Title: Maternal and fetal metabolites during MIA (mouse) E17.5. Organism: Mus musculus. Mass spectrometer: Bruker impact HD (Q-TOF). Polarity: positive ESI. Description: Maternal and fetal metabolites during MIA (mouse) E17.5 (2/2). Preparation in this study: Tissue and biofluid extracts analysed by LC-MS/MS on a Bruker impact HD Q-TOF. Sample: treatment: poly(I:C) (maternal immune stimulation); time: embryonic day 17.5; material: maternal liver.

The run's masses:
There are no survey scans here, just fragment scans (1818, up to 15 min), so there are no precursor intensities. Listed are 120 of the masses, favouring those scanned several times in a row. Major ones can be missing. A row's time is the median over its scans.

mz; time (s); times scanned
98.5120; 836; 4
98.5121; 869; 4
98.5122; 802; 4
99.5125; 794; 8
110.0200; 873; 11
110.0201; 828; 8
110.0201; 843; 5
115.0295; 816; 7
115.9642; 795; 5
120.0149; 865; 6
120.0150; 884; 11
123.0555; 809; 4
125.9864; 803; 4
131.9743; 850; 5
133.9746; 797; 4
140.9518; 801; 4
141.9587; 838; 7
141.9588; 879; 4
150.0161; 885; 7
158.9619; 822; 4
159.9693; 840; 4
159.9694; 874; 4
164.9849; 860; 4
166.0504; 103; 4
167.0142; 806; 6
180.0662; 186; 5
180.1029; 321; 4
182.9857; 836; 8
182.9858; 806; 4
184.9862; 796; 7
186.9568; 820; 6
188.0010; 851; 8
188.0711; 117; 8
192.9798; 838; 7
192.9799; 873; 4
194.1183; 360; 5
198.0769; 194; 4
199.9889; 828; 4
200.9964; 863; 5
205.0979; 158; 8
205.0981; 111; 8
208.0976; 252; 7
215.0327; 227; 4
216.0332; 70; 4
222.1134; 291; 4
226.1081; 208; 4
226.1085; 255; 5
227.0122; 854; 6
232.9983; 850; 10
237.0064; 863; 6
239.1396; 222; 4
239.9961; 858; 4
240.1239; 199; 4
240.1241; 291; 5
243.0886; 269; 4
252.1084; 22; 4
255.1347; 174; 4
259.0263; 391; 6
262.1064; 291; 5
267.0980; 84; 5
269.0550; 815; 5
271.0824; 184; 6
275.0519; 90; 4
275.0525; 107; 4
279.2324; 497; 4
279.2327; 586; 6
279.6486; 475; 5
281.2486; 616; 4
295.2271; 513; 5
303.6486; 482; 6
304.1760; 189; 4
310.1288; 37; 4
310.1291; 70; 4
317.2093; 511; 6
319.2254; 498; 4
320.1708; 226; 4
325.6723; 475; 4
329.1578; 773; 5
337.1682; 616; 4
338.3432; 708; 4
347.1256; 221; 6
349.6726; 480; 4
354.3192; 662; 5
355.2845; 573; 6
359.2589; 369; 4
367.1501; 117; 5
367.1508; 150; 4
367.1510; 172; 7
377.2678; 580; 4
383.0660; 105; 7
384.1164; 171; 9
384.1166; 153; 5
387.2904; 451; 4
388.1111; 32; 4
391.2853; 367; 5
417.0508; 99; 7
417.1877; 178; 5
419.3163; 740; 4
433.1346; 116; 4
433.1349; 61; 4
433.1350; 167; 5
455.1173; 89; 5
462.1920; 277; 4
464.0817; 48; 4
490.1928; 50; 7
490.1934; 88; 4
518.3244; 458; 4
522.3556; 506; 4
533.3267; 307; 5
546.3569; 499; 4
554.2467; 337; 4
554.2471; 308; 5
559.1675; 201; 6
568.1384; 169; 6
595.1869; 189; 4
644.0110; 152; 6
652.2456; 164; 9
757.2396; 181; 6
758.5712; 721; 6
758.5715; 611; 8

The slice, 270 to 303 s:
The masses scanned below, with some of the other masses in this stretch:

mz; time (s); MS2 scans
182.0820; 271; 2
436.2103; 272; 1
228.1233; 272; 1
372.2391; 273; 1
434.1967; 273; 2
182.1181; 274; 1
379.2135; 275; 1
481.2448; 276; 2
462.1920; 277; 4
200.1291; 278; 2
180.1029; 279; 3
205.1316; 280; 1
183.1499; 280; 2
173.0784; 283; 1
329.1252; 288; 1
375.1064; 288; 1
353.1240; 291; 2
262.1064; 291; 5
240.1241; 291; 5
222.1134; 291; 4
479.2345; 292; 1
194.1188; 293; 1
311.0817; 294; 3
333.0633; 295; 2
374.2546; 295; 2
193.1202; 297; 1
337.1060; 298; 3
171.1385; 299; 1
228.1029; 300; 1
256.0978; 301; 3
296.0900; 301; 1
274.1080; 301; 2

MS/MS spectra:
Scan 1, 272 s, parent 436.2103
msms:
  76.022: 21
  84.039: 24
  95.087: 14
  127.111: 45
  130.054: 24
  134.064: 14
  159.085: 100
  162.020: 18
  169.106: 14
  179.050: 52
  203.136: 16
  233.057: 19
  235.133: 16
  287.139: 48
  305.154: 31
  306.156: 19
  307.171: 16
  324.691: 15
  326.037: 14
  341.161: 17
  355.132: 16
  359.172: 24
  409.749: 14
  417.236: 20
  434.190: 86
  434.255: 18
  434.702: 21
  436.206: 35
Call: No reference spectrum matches. No formula scored well. Small ions: 95.087 C7H11+.

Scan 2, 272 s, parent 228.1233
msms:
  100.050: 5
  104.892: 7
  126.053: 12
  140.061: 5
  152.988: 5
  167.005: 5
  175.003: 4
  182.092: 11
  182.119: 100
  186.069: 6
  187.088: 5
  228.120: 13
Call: Best ion formula, uncertain: C11H18NO4+. Confidence 0.89. Class: Carboxylic acids and derivatives.
Assigned peaks: 182.119 = C10H16NO2+ (loss of CH2O2)

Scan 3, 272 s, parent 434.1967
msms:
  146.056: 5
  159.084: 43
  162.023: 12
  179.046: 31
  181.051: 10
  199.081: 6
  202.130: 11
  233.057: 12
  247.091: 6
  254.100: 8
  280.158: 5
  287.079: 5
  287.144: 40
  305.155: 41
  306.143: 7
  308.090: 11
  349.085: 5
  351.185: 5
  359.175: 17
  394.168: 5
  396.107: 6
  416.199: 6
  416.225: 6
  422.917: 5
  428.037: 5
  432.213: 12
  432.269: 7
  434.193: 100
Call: C18H32N3O7S+; most likely C18H31N3O7S as [M+H]+. No structure assigned. A better scan would help confirm this. Confidence 0.85.
Structure candidates for C18H31N3O7S [M+H]+, most likely first: CCCCCC(=O)CCSCC(NC(=O)CCC(N)C(=O)O)C(=O)NCC(=O)O (in silico) (0.15) | not listed (0.85)
Assigned peaks: 146.056 = C4H8N3O3+ | 159.084 = C8H15OS+ | 162.023 = C5H8NO3S+ | 179.046 = C8H7N2O3+ | 199.081 = C6H15O7+ | 233.057 = C11H9N2O4+ | 247.091 = C9H15N2O6+ | 280.158 = C12H26NO4S+ | 287.144 = C13H23N2O3S+ | 305.155 = C13H25N2O4S+ | 308.090 = C10H18N3O6S+ | 351.185 = C16H31O6S+ (loss of C2HN3O) | 394.168 = C15H28N3O7S+ (loss of C3H4) | 434.193 = C18H32N3O7S+ precursor

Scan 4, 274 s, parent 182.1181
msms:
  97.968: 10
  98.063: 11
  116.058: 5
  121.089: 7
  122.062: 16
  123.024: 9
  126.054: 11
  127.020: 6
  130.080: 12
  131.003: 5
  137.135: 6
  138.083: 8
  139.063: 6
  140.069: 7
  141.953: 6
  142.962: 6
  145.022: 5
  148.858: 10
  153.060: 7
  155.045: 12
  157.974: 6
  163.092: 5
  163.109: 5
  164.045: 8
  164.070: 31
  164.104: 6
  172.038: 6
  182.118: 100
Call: C10H16NO2+; most likely C10H15NO2 as [M+H]+. No structure assigned.

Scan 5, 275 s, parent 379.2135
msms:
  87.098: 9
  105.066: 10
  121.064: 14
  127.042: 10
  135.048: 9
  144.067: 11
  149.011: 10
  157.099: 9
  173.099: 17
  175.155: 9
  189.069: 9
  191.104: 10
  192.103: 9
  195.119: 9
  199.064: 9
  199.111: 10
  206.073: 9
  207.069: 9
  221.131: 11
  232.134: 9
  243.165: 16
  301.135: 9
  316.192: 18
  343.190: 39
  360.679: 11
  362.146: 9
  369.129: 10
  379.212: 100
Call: Best ion formula, uncertain: C21H31O6+. A better scan would help confirm this.

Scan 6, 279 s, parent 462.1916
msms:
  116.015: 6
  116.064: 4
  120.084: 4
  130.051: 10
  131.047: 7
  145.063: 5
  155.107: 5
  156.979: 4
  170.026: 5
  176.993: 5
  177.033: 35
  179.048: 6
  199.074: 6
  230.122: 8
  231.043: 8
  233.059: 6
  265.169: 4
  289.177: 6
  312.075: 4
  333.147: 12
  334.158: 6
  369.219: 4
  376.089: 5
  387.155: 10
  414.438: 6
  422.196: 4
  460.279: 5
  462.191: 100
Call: Best ion formula, uncertain: C19H32N3O8S+. A better scan would help confirm this. Confidence 0.62.
Assigned peaks: 116.015 = C4H6NOS+ | 120.084 = C5H14NS+ | 130.051 = C5H8NO3+ | 155.107 = C9H15O2+ | 156.979 = C2H5O6S+ | 230.122 = C11H20NO2S+ | 265.169 = C18H21N2+ | 289.177 = C13H25N2O5+ | 333.147 = C14H25N2O5S+ | 334.158 = C17H24N3O2S+ | 462.191 = C19H32N3O8S+ precursor

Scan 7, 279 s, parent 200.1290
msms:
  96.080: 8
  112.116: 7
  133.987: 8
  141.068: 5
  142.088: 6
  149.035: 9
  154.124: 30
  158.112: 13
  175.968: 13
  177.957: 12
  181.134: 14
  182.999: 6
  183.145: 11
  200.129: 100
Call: Best ion formula, uncertain: C10H18NO3+.

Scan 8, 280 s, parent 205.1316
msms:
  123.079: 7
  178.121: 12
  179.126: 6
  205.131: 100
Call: C10H18N2NaO+; most likely C10H18N2O as [M+Na]+. No structure assigned. Another ion of the same compound would help confirm this. Confidence 0.89.
Assigned peaks: 123.079 = C6H12NaO+ (loss of C4H6N2) | 178.121 = C9H17NNaO+ (loss of HCN) | 205.131 = C10H18N2NaO+ precursor

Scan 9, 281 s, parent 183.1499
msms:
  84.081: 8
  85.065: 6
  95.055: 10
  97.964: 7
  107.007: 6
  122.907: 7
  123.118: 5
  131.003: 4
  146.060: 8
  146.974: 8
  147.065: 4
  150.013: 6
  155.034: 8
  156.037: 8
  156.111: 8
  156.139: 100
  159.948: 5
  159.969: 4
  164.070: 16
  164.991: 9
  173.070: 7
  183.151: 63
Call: Appears at about the same time as scan 8, and the two masses fit one molecule, C10H18N2O, as [M+Na]+ there and [M+H]+ here. That would make the ion C10H19N2O+.
Assigned peaks: 84.081 = C5H10N+ (loss of C5H9NO) | 85.065 = C5H9O+ (loss of C5H10N2) | 123.118 = C9H15+ (loss of CH4N2O) | 156.139 = C9H18NO+ (loss of HCN) | 183.151 = C10H19N2O+ precursor

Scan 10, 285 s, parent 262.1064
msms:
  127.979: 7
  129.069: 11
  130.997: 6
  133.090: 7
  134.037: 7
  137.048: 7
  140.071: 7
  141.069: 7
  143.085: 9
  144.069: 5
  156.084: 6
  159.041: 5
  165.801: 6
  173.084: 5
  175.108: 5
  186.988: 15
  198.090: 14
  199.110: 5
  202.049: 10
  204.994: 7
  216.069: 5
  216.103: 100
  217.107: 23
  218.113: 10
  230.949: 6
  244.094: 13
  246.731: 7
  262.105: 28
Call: Best ion formula, uncertain: C12H17NNaO4+. Another ion of the same compound would help confirm this.

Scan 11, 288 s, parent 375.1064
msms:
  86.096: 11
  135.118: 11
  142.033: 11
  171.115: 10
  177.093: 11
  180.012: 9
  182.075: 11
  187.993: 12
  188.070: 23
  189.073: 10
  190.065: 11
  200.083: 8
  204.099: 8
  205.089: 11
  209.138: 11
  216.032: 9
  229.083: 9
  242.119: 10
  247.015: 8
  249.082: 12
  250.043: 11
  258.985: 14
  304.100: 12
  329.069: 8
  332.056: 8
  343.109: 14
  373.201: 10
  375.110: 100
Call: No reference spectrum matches. No formula scored well. Small ions: 135.118 C10H15+, 86.096 C5H12N+.

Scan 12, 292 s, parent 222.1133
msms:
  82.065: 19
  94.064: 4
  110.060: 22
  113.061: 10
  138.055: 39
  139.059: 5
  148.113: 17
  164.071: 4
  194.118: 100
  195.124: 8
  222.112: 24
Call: Ion formula C12H16NO3+; adduct and structure open. Confidence 1.00.
Assigned peaks: 82.065 = C5H8N+ | 94.064 = C6H8N+ | 110.060 = C6H8NO+ | 113.061 = C6H9O2+ | 138.055 = C7H8NO2+ (loss of C5H8O) | 148.113 = C10H14N+ (loss of C2H2O3) | 164.071 = C9H10NO2+ (loss of C3H6O) | 194.118 = C11H16NO2+ (loss of CO) | 222.112 = C12H16NO3+ precursor

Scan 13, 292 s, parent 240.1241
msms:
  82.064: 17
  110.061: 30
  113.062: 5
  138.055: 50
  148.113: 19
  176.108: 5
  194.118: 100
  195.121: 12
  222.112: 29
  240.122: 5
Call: Ion formula C12H18NO4+; adduct and structure open. Confidence 1.00.
Assigned peaks: 82.064 = C5H8N+ | 110.061 = C6H8NO+ | 138.055 = C7H8NO2+ | 148.113 = C10H14N+ (loss of C2H4O4) | 176.108 = C11H14NO+ (loss of CH2O2 + H2O) | 194.118 = C11H16NO2+ (loss of CH2O2) | 222.112 = C12H16NO3+ (loss of H2O) | 240.122 = C12H18NO4+ precursor

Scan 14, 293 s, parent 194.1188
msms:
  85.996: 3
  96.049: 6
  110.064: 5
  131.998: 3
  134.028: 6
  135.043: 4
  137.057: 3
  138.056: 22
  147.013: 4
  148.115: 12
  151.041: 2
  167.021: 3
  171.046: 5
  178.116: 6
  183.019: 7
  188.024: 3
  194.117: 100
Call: Best ion formula, uncertain: C11H16NO2+. A better scan would help confirm this.

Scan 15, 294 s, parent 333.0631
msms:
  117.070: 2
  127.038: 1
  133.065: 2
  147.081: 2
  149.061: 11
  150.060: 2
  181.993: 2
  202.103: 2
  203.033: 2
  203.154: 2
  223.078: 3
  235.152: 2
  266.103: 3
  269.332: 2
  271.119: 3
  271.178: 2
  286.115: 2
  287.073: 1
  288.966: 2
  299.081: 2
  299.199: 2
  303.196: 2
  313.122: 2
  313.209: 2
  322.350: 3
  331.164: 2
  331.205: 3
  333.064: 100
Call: Ion formula C12H14N4NaO4S+; adduct and structure open. Another ion of the same compound would help confirm this.

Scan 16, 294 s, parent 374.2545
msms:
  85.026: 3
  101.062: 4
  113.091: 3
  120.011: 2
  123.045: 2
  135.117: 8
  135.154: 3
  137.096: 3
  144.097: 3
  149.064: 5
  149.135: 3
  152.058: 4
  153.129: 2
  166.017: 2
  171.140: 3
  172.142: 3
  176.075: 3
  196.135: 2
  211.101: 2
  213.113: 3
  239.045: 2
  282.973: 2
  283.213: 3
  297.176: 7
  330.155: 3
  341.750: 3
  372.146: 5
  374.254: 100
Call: Best ion formula, uncertain: C19H36NO6+. A better scan would help confirm this.

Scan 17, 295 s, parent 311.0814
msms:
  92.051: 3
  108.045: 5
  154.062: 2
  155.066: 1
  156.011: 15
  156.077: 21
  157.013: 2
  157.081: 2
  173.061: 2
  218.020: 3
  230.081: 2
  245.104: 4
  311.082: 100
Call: [M+H]+ of Sulfadimethoxine (C12H14N4O4S); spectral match. COc1cc(NS(=O)(=O)c2ccc(N)cc2)nc(OC)n1 Could also be Sulfadoxine (COc1ncnc(NS(=O)(=O)c2ccc(N)cc2)c1OC).
Assigned peaks: 108.045 = C6H6NO+ | 156.011 = C6H6NO2S+ | 156.077 = C6H10N3O2+ | 245.104 = C12H13N4O2+ (loss of H2O2S) | 311.082 = C12H15N4O4S+ precursor

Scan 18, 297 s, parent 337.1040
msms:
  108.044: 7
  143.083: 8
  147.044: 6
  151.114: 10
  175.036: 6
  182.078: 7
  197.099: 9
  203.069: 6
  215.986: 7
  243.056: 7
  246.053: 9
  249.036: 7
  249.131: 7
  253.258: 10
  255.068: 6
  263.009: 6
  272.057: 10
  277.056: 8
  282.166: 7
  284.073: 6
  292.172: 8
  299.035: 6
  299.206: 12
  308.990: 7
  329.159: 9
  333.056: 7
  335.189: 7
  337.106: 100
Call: Best ion formula, uncertain: C18H18NaO5+. A better scan would help confirm this.

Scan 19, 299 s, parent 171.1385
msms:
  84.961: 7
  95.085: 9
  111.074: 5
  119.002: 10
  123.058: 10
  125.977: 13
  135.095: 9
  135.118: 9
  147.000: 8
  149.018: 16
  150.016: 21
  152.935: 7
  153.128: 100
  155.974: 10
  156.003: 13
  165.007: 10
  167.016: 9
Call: C10H19O2+; most likely C10H18O2 as [M+H]+. No structure assigned. Confidence 0.89.
Structure candidates for C10H18O2 [M+H]+, most likely first: delta-Decalactone, CCCCCC1CCCC(=O)O1 (0.19) | 7-butan-2-yloxepan-2-one, CCC(C)C1CCCCC(=O)O1 (0.08) | gamma-Decalactone, CCCCCCC1CCC(=O)O1 (0.07) | not listed (0.66)
Assigned peaks: 95.085 = C7H11+ (loss of C3H8O2) | 135.118 = C10H15+ (loss of 2 H2O) | 153.128 = C10H17O+ (loss of H2O)

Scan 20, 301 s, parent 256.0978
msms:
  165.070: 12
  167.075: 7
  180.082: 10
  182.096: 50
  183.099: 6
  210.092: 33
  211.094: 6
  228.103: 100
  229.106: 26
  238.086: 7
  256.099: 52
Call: C15H14NO3+; most likely C15H13NO3 as [M+H]+. No structure assigned. Confidence 0.78.
Structure candidates for C15H13NO3 [M+H]+, most likely first: O=Cc1ccc2n1C(Cc1ccccc1)C(=O)OC2 (0.21) | not listed (0.79)
Assigned peaks: 165.070 = C13H9+ (loss of C2H5NO3) | 180.082 = C13H10N+ (loss of C2H4O3) | 182.096 = C13H12N+ (loss of C2H2O3) | 210.092 = C14H12NO+ (loss of CH2O2) | 228.103 = C14H14NO2+ (loss of CO) | 238.086 = C15H12NO2+ (loss of H2O) | 256.099 = C15H14NO3+ precursor

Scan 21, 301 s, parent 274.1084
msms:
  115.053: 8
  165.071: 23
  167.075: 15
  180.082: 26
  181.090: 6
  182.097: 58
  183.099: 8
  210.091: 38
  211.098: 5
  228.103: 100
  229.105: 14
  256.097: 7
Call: C15H16NO4+; most likely C15H15NO4 as [M+H]+. No structure assigned. Confidence 0.95.
Assigned peaks: 115.053 = C9H7+ | 165.071 = C13H9+ | 180.082 = C13H10N+ (loss of C2H6O4) | 182.097 = C13H12N+ (loss of C2H4O4) | 210.091 = C14H12NO+ (loss of CH2O2 + H2O) | 228.103 = C14H14NO2+ (loss of CH2O2) | 256.097 = C15H14NO3+ (loss of H2O)

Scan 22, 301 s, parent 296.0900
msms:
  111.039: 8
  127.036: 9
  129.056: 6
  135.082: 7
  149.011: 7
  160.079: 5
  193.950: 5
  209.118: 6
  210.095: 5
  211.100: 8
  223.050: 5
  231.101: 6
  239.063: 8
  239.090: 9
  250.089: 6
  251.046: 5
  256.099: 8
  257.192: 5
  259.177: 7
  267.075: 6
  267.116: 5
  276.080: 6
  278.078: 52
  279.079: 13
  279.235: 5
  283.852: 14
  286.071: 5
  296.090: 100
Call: Appears at about the same time as scan 21, and together they fit one molecule, C15H15NO4, as [M+H]+ there and [M+Na]+ here. The ion is then C15H15NNaO4+.
Assigned peaks: 127.036 = C4H8NaO3+ | 129.056 = C6H9O3+ | 135.082 = C9H11O+ | 231.101 = C14H15O3+ (loss of CNNaO) | 256.099 = C15H14NO3+ (loss of HNaO) | 278.078 = C15H13NNaO3+ (loss of H2O) | 296.090 = C15H15NNaO4+ precursor

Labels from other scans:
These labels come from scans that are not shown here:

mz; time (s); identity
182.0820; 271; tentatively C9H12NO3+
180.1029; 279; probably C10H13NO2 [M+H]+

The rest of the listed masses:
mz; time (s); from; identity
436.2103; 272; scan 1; unknown
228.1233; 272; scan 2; tentatively C11H18NO4+
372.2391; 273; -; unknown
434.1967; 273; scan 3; probably C18H31N3O7S [M+H]+
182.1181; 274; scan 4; probably C10H15NO2 [M+H]+
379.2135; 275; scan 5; tentatively C21H31O6+
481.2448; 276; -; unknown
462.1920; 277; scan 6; tentatively C19H32N3O8S+
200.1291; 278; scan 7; tentatively C10H18NO3+
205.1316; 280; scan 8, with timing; probably [M+Na]+ of the molecule that gives 183.1499 (C10H18N2O)
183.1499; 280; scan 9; probably C10H18N2O [M+H]+
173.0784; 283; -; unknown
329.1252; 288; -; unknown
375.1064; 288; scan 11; unknown
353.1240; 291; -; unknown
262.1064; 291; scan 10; tentatively C12H17NNaO4+
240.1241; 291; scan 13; C12H18NO4+
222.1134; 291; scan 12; C12H16NO3+
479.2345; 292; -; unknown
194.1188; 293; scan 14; tentatively C11H16NO2+
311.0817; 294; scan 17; putatively Sulfadimethoxine or an isomer, C12H14N4O4S [M+H]+, often an added standard
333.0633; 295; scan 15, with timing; probably [M+Na]+ of the molecule that gives 311.0817 (putatively Sulfadimethoxine or an isomer), often an added standard
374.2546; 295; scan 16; tentatively C19H36NO6+
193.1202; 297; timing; probably [M+Na]+ of the molecule that gives 171.1385 (C10H18O2)
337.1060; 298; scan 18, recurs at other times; tentatively C18H18NaO5+ (perhaps background, or a peak's tail)
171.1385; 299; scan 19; probably C10H18O2 [M+H]+
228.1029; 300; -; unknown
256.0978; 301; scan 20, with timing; probably [M+H-H2O]+ of the molecule that gives 274.1080 (C15H15NO4)
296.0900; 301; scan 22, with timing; probably [M+Na]+ of the molecule that gives 274.1080 (C15H15NO4)
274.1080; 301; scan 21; probably C15H15NO4 [M+H]+

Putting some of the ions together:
- At 280 s, 2 masses probably come from one molecule, C10H18N2O: 183.1499 [M+H]+ and 205.1316 [M+Na]+.
- At 294 s, 2 masses probably come from one molecule, putatively Sulfadimethoxine or an isomer (C12H14N4O4S), often an added standard: 311.0817 [M+H]+ and 333.0633 [M+Na]+.
- At 299 s, 2 masses probably come from one molecule, C10H18O2: 171.1385 [M+H]+ and 193.1202 [M+Na]+.
- At 301 s, 3 masses probably come from one molecule, C15H15NO4: 274.1080 [M+H]+, 296.0900 [M+Na]+ and 256.0978 [M+H-H2O]+.